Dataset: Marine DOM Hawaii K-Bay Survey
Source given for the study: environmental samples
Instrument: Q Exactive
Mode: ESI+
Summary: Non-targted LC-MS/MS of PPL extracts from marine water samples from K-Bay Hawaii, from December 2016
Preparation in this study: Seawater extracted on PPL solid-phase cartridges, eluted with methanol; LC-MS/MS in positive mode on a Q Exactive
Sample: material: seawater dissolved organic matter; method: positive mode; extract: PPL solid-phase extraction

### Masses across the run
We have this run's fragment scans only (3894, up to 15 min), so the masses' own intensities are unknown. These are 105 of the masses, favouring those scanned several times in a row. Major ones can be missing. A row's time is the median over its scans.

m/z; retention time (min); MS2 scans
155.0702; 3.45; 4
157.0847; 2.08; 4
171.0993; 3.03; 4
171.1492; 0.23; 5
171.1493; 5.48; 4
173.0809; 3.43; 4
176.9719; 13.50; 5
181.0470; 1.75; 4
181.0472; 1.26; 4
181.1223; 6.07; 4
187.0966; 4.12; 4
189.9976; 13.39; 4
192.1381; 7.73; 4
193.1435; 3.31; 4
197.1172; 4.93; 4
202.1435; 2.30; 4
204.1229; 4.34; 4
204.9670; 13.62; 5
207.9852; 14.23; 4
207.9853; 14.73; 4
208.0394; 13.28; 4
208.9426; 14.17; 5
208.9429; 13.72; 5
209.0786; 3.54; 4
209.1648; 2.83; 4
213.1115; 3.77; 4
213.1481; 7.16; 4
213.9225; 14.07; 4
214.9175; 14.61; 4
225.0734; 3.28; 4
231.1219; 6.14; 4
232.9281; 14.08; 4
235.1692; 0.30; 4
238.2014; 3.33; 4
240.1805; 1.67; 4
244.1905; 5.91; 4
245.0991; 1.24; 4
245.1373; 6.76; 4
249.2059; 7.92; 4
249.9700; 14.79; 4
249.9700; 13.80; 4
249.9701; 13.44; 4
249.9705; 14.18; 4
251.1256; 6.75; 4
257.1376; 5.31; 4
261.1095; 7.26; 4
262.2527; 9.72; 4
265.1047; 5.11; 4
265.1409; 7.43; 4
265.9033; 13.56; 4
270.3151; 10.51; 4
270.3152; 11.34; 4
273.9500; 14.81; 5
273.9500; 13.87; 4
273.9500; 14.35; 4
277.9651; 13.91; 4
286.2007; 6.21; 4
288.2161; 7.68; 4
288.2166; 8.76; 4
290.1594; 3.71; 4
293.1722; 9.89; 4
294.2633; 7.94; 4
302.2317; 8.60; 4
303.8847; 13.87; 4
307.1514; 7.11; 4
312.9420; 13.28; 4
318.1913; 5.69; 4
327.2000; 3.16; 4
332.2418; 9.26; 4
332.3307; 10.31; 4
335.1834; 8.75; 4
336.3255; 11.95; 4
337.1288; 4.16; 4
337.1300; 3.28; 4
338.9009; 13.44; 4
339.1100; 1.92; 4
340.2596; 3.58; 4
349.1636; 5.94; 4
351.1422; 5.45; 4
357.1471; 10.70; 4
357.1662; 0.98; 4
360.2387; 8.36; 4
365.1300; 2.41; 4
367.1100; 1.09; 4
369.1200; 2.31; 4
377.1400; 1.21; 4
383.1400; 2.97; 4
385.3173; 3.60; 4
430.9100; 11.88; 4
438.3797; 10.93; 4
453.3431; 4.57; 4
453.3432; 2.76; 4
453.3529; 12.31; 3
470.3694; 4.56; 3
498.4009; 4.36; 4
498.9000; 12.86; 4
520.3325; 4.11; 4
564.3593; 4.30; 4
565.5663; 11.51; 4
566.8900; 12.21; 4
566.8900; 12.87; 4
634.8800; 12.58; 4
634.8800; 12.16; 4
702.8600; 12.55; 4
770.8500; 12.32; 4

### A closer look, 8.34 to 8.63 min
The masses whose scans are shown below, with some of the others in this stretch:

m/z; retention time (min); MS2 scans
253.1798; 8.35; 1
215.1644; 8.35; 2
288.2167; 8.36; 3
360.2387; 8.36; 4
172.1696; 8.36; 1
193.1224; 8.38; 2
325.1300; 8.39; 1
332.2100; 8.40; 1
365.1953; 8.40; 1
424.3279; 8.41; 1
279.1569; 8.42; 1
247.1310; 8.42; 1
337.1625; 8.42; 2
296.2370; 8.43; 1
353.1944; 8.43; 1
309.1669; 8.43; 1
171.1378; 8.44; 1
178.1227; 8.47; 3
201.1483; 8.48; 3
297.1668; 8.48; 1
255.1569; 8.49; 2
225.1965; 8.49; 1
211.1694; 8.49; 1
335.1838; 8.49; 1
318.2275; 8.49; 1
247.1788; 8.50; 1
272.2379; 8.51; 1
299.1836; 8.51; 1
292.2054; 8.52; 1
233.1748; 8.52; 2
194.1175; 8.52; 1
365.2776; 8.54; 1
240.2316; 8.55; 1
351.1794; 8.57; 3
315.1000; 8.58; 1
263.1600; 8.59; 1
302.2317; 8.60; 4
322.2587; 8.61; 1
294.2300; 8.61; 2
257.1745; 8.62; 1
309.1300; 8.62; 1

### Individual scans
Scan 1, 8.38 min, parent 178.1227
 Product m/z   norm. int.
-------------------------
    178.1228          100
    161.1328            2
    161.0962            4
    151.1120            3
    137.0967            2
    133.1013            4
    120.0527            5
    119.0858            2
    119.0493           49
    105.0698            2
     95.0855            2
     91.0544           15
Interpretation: Composition C11H16NO+; not identified further.
Fragment ions:
  91.0544 C7H7+
  95.0855 C7H11+
  105.0698 C8H9+
  119.0493 C8H7O+
  119.0858 C9H11+
  133.1013 C10H13+
  137.0967 C9H13O+
  151.1120 C10H15O+
  161.0962 C11H13O+
  178.1228 C11H16NO+ precursor

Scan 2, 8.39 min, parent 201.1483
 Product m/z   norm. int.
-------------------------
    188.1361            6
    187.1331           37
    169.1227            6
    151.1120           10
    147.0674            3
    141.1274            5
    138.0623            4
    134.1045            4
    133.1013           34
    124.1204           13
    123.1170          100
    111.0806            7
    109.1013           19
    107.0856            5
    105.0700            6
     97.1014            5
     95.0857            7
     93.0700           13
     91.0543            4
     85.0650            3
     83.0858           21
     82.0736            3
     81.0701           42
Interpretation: Likely formula C11H20O3 ([M+H]+, ion C11H21O3+). Class: Fatty Acyls.
Chance of each structure for C11H20O3 [M+H]+:
  Methyl 9-oxodecanoate, COC(=O)CCCCCCCC(C)=O: 43%
  methyl (2S,4S,6R)-2,4,6-trimethyl-7-oxoheptanoate, COC(=O)C(C)CC(C)CC(C)C=O: 5%
  none of these: 52%
Fragment ions:
  81.0701 C6H9+
  83.0858 C6H11+
  93.0700 C7H9+
  95.0857 C7H11+
  97.1014 C7H13+
  105.0700 C8H9+
  107.0856 C8H11+
  109.1013 C8H13+
  111.0806 C7H11O+
  123.1170 C9H15+
  133.1013 C10H13+
  141.1274 C9H17O+
  151.1120 C10H15O+
  169.1227 C10H17O2+
  187.1331 C10H19O3+

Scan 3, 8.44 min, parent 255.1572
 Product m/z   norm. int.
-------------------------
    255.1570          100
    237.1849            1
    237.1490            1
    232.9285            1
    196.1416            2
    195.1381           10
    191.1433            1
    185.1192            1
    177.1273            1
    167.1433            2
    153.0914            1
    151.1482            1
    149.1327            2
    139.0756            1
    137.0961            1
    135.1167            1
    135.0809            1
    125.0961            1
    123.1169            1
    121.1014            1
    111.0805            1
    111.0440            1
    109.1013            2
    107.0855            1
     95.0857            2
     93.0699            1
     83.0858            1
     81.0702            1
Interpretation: Tentative formulas, best first: C12H24NaO4+ 0.11. Fragments with one fitting formula: 151.1482 C11H19+, 135.1167 C10H15+, 123.1169 C9H15+, 107.0855 C8H11+, 93.0699 C7H9+, 83.0858 C6H11+.

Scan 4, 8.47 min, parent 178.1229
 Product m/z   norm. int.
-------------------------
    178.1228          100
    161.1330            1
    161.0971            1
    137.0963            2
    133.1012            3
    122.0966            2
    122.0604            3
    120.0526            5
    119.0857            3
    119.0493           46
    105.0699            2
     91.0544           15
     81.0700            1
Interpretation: Composition C11H16NO+; not identified further.
Fragment ions:
  91.0544 C7H7+
  119.0493 C8H7O+
  119.0857 C9H11+
  122.0604 C7H8NO+
  133.1012 C10H13+
  178.1228 C11H16NO+ precursor

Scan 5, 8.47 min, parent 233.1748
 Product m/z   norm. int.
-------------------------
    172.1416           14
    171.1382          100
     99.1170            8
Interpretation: Likely formula C12H24O4 ([M+H]+, ion C12H25O4+). Class: Fatty Acyls.
Chance of each structure for C12H24O4 [M+H]+:
  2-(2-hydroxyethoxy)ethyl octanoate, CCCCCCCC(=O)OCCOCCO: 25%
  2-(2-hydroxyethoxy)ethyl 2-ethylhexanoate, CCCCC(CC)C(=O)OCCOCCO: 10%
  CCCC(CCC)C(=O)OCCOCCO (in silico): 4%
  none of these: 61%
Fragment ions:
  99.1170 C7H15+
  171.1382 C10H19O2+

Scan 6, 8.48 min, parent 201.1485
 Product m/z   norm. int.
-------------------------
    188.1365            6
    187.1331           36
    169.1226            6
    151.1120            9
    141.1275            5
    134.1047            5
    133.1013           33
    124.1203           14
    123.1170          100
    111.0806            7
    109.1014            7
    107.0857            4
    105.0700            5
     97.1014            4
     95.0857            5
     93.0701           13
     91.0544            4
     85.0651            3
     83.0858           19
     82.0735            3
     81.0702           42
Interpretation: Likely formula C11H20O3 ([M+H]+, ion C11H21O3+).
Fragment ions:
  81.0702 C6H9+
  83.0858 C6H11+
  93.0701 C7H9+
  95.0857 C7H11+
  105.0700 C8H9+
  107.0857 C8H11+
  109.1014 C8H13+
  111.0806 C7H11O+
  123.1170 C9H15+
  133.1013 C10H13+
  141.1275 C9H17O+
  151.1120 C10H15O+
  169.1226 C10H17O2+
  187.1331 C10H19O3+

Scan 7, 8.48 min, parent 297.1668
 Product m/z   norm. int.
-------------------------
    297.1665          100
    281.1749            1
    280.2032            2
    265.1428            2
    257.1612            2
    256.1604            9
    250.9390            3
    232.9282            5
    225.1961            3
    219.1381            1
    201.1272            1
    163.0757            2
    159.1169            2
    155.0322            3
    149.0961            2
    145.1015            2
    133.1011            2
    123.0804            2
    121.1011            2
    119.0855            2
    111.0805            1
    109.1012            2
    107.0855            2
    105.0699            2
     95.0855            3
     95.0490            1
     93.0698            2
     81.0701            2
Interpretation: Fragments with one fitting formula: 159.1169 C12H15+, 145.1015 C11H13+, 133.1011 C10H13+, 121.1011 C9H13+, 119.0855 C9H11+, 109.1012 C8H13+, 107.0855 C8H11+, 105.0699 C8H9+, 95.0855 C7H11+, 93.0698 C7H9+, 81.0701 C6H9+.

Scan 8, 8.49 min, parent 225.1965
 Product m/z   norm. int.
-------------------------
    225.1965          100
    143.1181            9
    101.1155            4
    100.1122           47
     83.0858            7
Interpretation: Dicyclohexylurea, O=C(NC1CCCCC1)NC1CCCCC1; C13H24N2O, [M+H]+. No standard was run. Class: Organic carbonic acids and derivatives.
Chance of each structure for C13H24N2O [M+H]+:
  Dicyclohexylurea, O=C(NC1CCCCC1)NC1CCCCC1: 98%
  none of these: 2%
Fragment ions:
  83.0858 C6H11+ (*C1CCCCC1)
  100.1122 C6H14N+ (*NC1CCCCC1)
  143.1181 C7H15N2O+ (*NC(=O)NC1CCCCC1)
  225.1965 C13H25N2O+ precursor

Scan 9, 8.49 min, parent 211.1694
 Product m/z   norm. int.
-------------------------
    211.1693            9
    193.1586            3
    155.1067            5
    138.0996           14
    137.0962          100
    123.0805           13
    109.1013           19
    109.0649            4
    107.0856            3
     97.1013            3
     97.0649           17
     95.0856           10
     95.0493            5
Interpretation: Composition C13H23O2+; not identified further.
Fragment ions:
  95.0493 C6H7O+
  95.0856 C7H11+
  97.0649 C6H9O+
  109.0649 C7H9O+
  109.1013 C8H13+
  123.0805 C8H11O+
  137.0962 C9H13O+
  155.1067 C9H15O2+
  211.1693 C13H23O2+ precursor

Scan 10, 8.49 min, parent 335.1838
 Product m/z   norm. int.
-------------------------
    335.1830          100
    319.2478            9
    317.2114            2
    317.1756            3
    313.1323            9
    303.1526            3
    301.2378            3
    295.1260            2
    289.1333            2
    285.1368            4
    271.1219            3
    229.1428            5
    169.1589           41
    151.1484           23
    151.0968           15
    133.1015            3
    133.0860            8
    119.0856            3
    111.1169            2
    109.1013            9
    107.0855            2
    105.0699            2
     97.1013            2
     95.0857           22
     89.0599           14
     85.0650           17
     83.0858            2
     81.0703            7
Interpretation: Tentative formulas, best first: C19H27O5+ 0.77. If C19H27O5+: peaks explained: 317.1756 C19H25O4+, 229.1428 C12H21O4+, 169.1589 C11H21O+, 151.1484 C11H19+, 151.0968 C6H15O4+, 133.1015 C10H13+, 119.0856 C9H11+, 111.1169 C8H15+, 109.1013 C8H13+, 107.0855 C8H11+, 105.0699 C8H9+, 97.1013 C7H13+, 95.0857 C7H11+, 85.0650 C5H9O+, 83.0858 C6H11+, 81.0703 C6H9+.

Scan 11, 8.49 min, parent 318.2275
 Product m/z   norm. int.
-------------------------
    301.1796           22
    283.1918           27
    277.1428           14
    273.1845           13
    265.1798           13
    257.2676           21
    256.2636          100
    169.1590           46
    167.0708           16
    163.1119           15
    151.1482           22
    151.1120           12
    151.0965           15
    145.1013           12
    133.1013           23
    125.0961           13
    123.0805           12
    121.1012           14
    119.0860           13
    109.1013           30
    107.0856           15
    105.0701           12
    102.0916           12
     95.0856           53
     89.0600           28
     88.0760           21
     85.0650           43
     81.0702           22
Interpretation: Best ion formula, uncertain: C16H32NO5+. This ion alone may not settle the call.
Fragment ions:
  81.0702 C6H9+
  85.0650 C5H9O+
  88.0760 C4H10NO+
  89.0600 C4H9O2+
  95.0856 C7H11+
  102.0916 C5H12NO+
  105.0701 C8H9+
  107.0856 C8H11+
  109.1013 C8H13+
  119.0860 C9H11+
  121.1012 C9H13+
  123.0805 C8H11O+
  125.0961 C8H13O+
  133.1013 C10H13+
  145.1013 C11H13+
  151.0965 C6H15O4+
  151.1120 C10H15O+
  151.1482 C11H19+
  163.1119 C11H15O+
  167.0708 C9H11O3+
  169.1590 C11H21O+
  265.1798 C16H25O3+
  283.1918 C16H27O4+

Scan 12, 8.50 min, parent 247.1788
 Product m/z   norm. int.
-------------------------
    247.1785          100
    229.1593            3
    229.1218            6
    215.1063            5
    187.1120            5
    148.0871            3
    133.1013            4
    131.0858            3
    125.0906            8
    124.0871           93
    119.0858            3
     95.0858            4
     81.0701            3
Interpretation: Appears at about the same time as scan 8, and together they fit one molecule, C13H24N2O, as [M+H]+ there and [M+Na]+ here. The ion is then C13H24N2NaO+.

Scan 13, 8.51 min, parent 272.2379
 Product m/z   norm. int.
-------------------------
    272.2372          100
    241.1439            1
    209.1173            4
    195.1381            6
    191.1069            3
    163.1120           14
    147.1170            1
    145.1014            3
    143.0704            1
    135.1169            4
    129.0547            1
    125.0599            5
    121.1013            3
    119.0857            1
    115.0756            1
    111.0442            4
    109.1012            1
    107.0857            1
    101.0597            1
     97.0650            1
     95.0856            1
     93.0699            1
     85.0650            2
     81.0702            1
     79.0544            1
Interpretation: Fragments with one fitting formula: 145.1014 C11H13+, 135.1169 C10H15+, 121.1013 C9H13+, 119.0857 C9H11+, 109.1012 C8H13+, 95.0856 C7H11+, 93.0699 C7H9+, 81.0702 C6H9+, 79.0544 C6H7+.

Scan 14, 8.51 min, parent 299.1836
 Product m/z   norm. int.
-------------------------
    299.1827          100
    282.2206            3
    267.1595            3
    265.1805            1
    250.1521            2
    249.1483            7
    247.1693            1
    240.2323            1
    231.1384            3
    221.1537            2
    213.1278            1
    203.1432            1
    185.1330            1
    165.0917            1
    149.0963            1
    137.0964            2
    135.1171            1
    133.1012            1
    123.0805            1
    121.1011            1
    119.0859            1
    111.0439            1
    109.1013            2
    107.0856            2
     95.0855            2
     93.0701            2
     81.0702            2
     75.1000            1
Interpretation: Likely formula C14H28O5 ([M+Na]+, ion C14H28NaO5+). This ion alone may not settle the call.
Fragment ions:
  81.0702 C6H9+
  93.0701 C7H9+
  95.0855 C7H11+
  107.0856 C8H11+
  109.1013 C8H13+
  111.0439 C6H7O2+
  119.0859 C9H11+
  121.1011 C9H13+
  123.0805 C8H11O+
  133.1012 C10H13+
  135.1171 C10H15+
  137.0964 C9H13O+
  149.0963 C10H13O+
  203.1432 C14H19O+
  221.1537 C14H21O2+
  299.1827 C14H28NaO5+ precursor

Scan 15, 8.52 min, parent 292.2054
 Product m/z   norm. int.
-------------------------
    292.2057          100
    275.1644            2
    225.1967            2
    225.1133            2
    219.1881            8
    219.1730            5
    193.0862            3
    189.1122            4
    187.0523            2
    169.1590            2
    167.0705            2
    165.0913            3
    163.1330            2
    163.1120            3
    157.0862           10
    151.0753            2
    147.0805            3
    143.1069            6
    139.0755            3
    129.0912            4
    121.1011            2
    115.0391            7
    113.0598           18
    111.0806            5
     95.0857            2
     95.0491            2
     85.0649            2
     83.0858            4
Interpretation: Fragments with one fitting formula: 143.1069 C8H15O2+, 129.0912 C7H13O2+, 121.1011 C9H13+, 95.0857 C7H11+, 83.0858 C6H11+.

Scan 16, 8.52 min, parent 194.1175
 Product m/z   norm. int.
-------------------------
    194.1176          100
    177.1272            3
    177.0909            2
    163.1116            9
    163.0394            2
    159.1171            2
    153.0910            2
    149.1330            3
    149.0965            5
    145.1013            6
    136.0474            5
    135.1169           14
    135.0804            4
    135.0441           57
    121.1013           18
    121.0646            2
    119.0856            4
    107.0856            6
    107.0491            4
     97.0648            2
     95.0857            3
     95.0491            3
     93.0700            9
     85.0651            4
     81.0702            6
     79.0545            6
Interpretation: Composition C11H16NO2+; not identified further.
Fragment ions:
  79.0545 C6H7+
  81.0702 C6H9+
  85.0651 C5H9O+
  93.0700 C7H9+
  95.0491 C6H7O+
  95.0857 C7H11+
  107.0491 C7H7O+
  107.0856 C8H11+
  119.0856 C9H11+
  121.1013 C9H13+
  135.0441 C8H7O2+
  135.0804 C9H11O+
  135.1169 C10H15+
  149.0965 C10H13O+
  153.0910 C9H13O2+
  194.1176 C11H16NO2+ precursor

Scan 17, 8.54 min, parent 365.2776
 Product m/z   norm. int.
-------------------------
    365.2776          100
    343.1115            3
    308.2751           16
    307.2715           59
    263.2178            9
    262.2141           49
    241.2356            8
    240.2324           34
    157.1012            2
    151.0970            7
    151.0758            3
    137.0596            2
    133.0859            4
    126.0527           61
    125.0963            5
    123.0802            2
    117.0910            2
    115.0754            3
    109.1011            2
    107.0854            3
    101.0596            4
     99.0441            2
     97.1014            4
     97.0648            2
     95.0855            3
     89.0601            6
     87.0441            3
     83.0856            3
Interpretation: [M+Na]+ of C19H38N2O3; probably Lauramidopropyl betaine, CCCCCCCCCCCC(=O)NCCC[N+](C)(C)CC(=O)[O-] or a near isomer. Class: Carboxylic acids and derivatives.
Fragment ions:
  83.0856 C6H11+
  87.0441 C4H7O2+
  95.0855 C7H11+
  97.1014 C7H13+
  101.0596 C5H9O2+
  107.0854 C8H11+
  109.1011 C8H13+
  115.0754 C6H11O2+
  125.0963 C8H13O+
  126.0527 C4H9NNaO2+
  151.0758 C9H11O2+
  240.2324 C15H30NO+
  262.2141 C15H29NNaO+
  307.2715 C17H36N2NaO+
  365.2776 C19H38N2NaO3+ precursor

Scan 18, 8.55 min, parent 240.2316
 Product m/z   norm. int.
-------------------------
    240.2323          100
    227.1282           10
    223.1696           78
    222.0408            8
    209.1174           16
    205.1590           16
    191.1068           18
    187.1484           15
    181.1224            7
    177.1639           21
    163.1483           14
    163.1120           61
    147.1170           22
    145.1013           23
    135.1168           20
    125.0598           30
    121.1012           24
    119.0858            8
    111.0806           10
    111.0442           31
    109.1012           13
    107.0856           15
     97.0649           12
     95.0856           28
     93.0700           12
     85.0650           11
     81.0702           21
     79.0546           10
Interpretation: Composition C15H30NO+; not identified further. This scan alone may not settle the call. Much of the strong signal is not assigned to this ion.

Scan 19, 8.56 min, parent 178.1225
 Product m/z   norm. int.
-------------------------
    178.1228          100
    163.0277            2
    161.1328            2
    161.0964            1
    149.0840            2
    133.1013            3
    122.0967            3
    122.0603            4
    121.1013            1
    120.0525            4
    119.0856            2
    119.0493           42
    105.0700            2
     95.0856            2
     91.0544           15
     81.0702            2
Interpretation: Composition C11H16NO+; not identified further.
Fragment ions:
  91.0544 C7H7+
  95.0856 C7H11+
  119.0493 C8H7O+
  119.0856 C9H11+
  122.0603 C7H8NO+
  122.0967 C8H12N+
  133.1013 C10H13+
  178.1228 C11H16NO+ precursor

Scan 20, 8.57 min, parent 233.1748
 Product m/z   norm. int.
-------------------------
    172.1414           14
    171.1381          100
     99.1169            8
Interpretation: Tentatively 2-(2-hydroxyethoxy)ethyl octanoate, CCCCCCCC(=O)OCCOCCO (C12H24O4, [M+H]+). Class: Fatty Acyls.
Chance of each structure for C12H24O4 [M+H]+:
  2-(2-hydroxyethoxy)ethyl octanoate, CCCCCCCC(=O)OCCOCCO: 59%
  none of these: 41%
Fragment ions:
  99.1169 C7H15+
  171.1381 C10H19O2+

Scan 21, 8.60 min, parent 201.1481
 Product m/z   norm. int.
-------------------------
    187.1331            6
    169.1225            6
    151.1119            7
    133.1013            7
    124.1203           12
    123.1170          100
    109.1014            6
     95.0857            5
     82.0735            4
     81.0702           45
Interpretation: Likely formula C11H20O3 ([M+H]+, ion C11H21O3+).
Fragment ions:
  81.0702 C6H9+
  95.0857 C7H11+
  109.1014 C8H13+
  123.1170 C9H15+
  133.1013 C10H13+
  151.1119 C10H15O+
  169.1225 C10H17O2+
  187.1331 C10H19O3+

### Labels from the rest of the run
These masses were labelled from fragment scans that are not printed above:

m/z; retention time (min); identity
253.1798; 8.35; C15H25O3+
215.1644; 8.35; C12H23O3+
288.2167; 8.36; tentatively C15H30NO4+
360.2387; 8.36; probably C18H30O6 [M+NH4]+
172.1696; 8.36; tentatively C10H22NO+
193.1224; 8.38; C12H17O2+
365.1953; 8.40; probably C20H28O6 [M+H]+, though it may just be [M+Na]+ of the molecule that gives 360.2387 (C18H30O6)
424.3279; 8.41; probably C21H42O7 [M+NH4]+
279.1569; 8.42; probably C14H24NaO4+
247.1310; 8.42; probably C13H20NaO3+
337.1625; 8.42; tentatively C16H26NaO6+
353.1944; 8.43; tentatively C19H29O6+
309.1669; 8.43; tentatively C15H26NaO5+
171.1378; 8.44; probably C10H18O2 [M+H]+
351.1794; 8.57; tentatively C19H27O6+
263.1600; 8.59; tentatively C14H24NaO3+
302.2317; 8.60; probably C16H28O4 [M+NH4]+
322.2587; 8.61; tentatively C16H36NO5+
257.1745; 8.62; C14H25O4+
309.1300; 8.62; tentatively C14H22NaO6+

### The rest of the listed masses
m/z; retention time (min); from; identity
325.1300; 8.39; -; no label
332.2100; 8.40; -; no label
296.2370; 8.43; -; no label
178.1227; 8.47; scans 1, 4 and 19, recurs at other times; C11H16NO+ (perhaps background, or a peak's tail)
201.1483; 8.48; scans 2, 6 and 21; probably C11H20O3 [M+H]+
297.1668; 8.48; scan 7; no label
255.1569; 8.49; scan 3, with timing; probably [M+Na]+ of the molecule that gives 233.1748 (tentatively 2-(2-hydroxyethoxy)ethyl octanoate), usually a lab contaminant
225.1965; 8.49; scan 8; Dicyclohexylurea, C13H24N2O [M+H]+, usually a lab contaminant
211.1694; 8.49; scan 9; C13H23O2+
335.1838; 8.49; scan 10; no label
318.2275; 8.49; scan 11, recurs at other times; tentatively C16H32NO5+ (perhaps background, or a peak's tail)
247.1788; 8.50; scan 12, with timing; probably [M+Na]+ of the molecule that gives 225.1965 (Dicyclohexylurea), usually a lab contaminant
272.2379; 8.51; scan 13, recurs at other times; no label (perhaps background, or a peak's tail)
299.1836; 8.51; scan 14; probably C14H28O5 [M+Na]+
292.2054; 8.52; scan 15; no label
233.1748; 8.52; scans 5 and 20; tentatively 2-(2-hydroxyethoxy)ethyl octanoate, C12H24O4 [M+H]+, usually a lab contaminant
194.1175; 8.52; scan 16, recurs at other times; C11H16NO2+ (perhaps background, or a peak's tail)
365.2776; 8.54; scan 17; likely Lauramidopropyl betaine or an isomer, C19H38N2O3 [M+Na]+, usually a lab contaminant
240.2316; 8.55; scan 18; probably C15H30NO+ (the spectrum may be mixed)
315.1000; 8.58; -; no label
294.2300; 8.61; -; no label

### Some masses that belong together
- At 8.49 min, 2 masses probably come from one molecule, Dicyclohexylurea (C13H24N2O), usually a lab contaminant: 225.1965 [M+H]+ and 247.1788 [M+Na]+.
- At 8.52 min, 2 masses probably come from one molecule, tentatively 2-(2-hydroxyethoxy)ethyl octanoate (C12H24O4), usually a lab contaminant: 233.1748 [M+H]+ and 255.1569 [M+Na]+.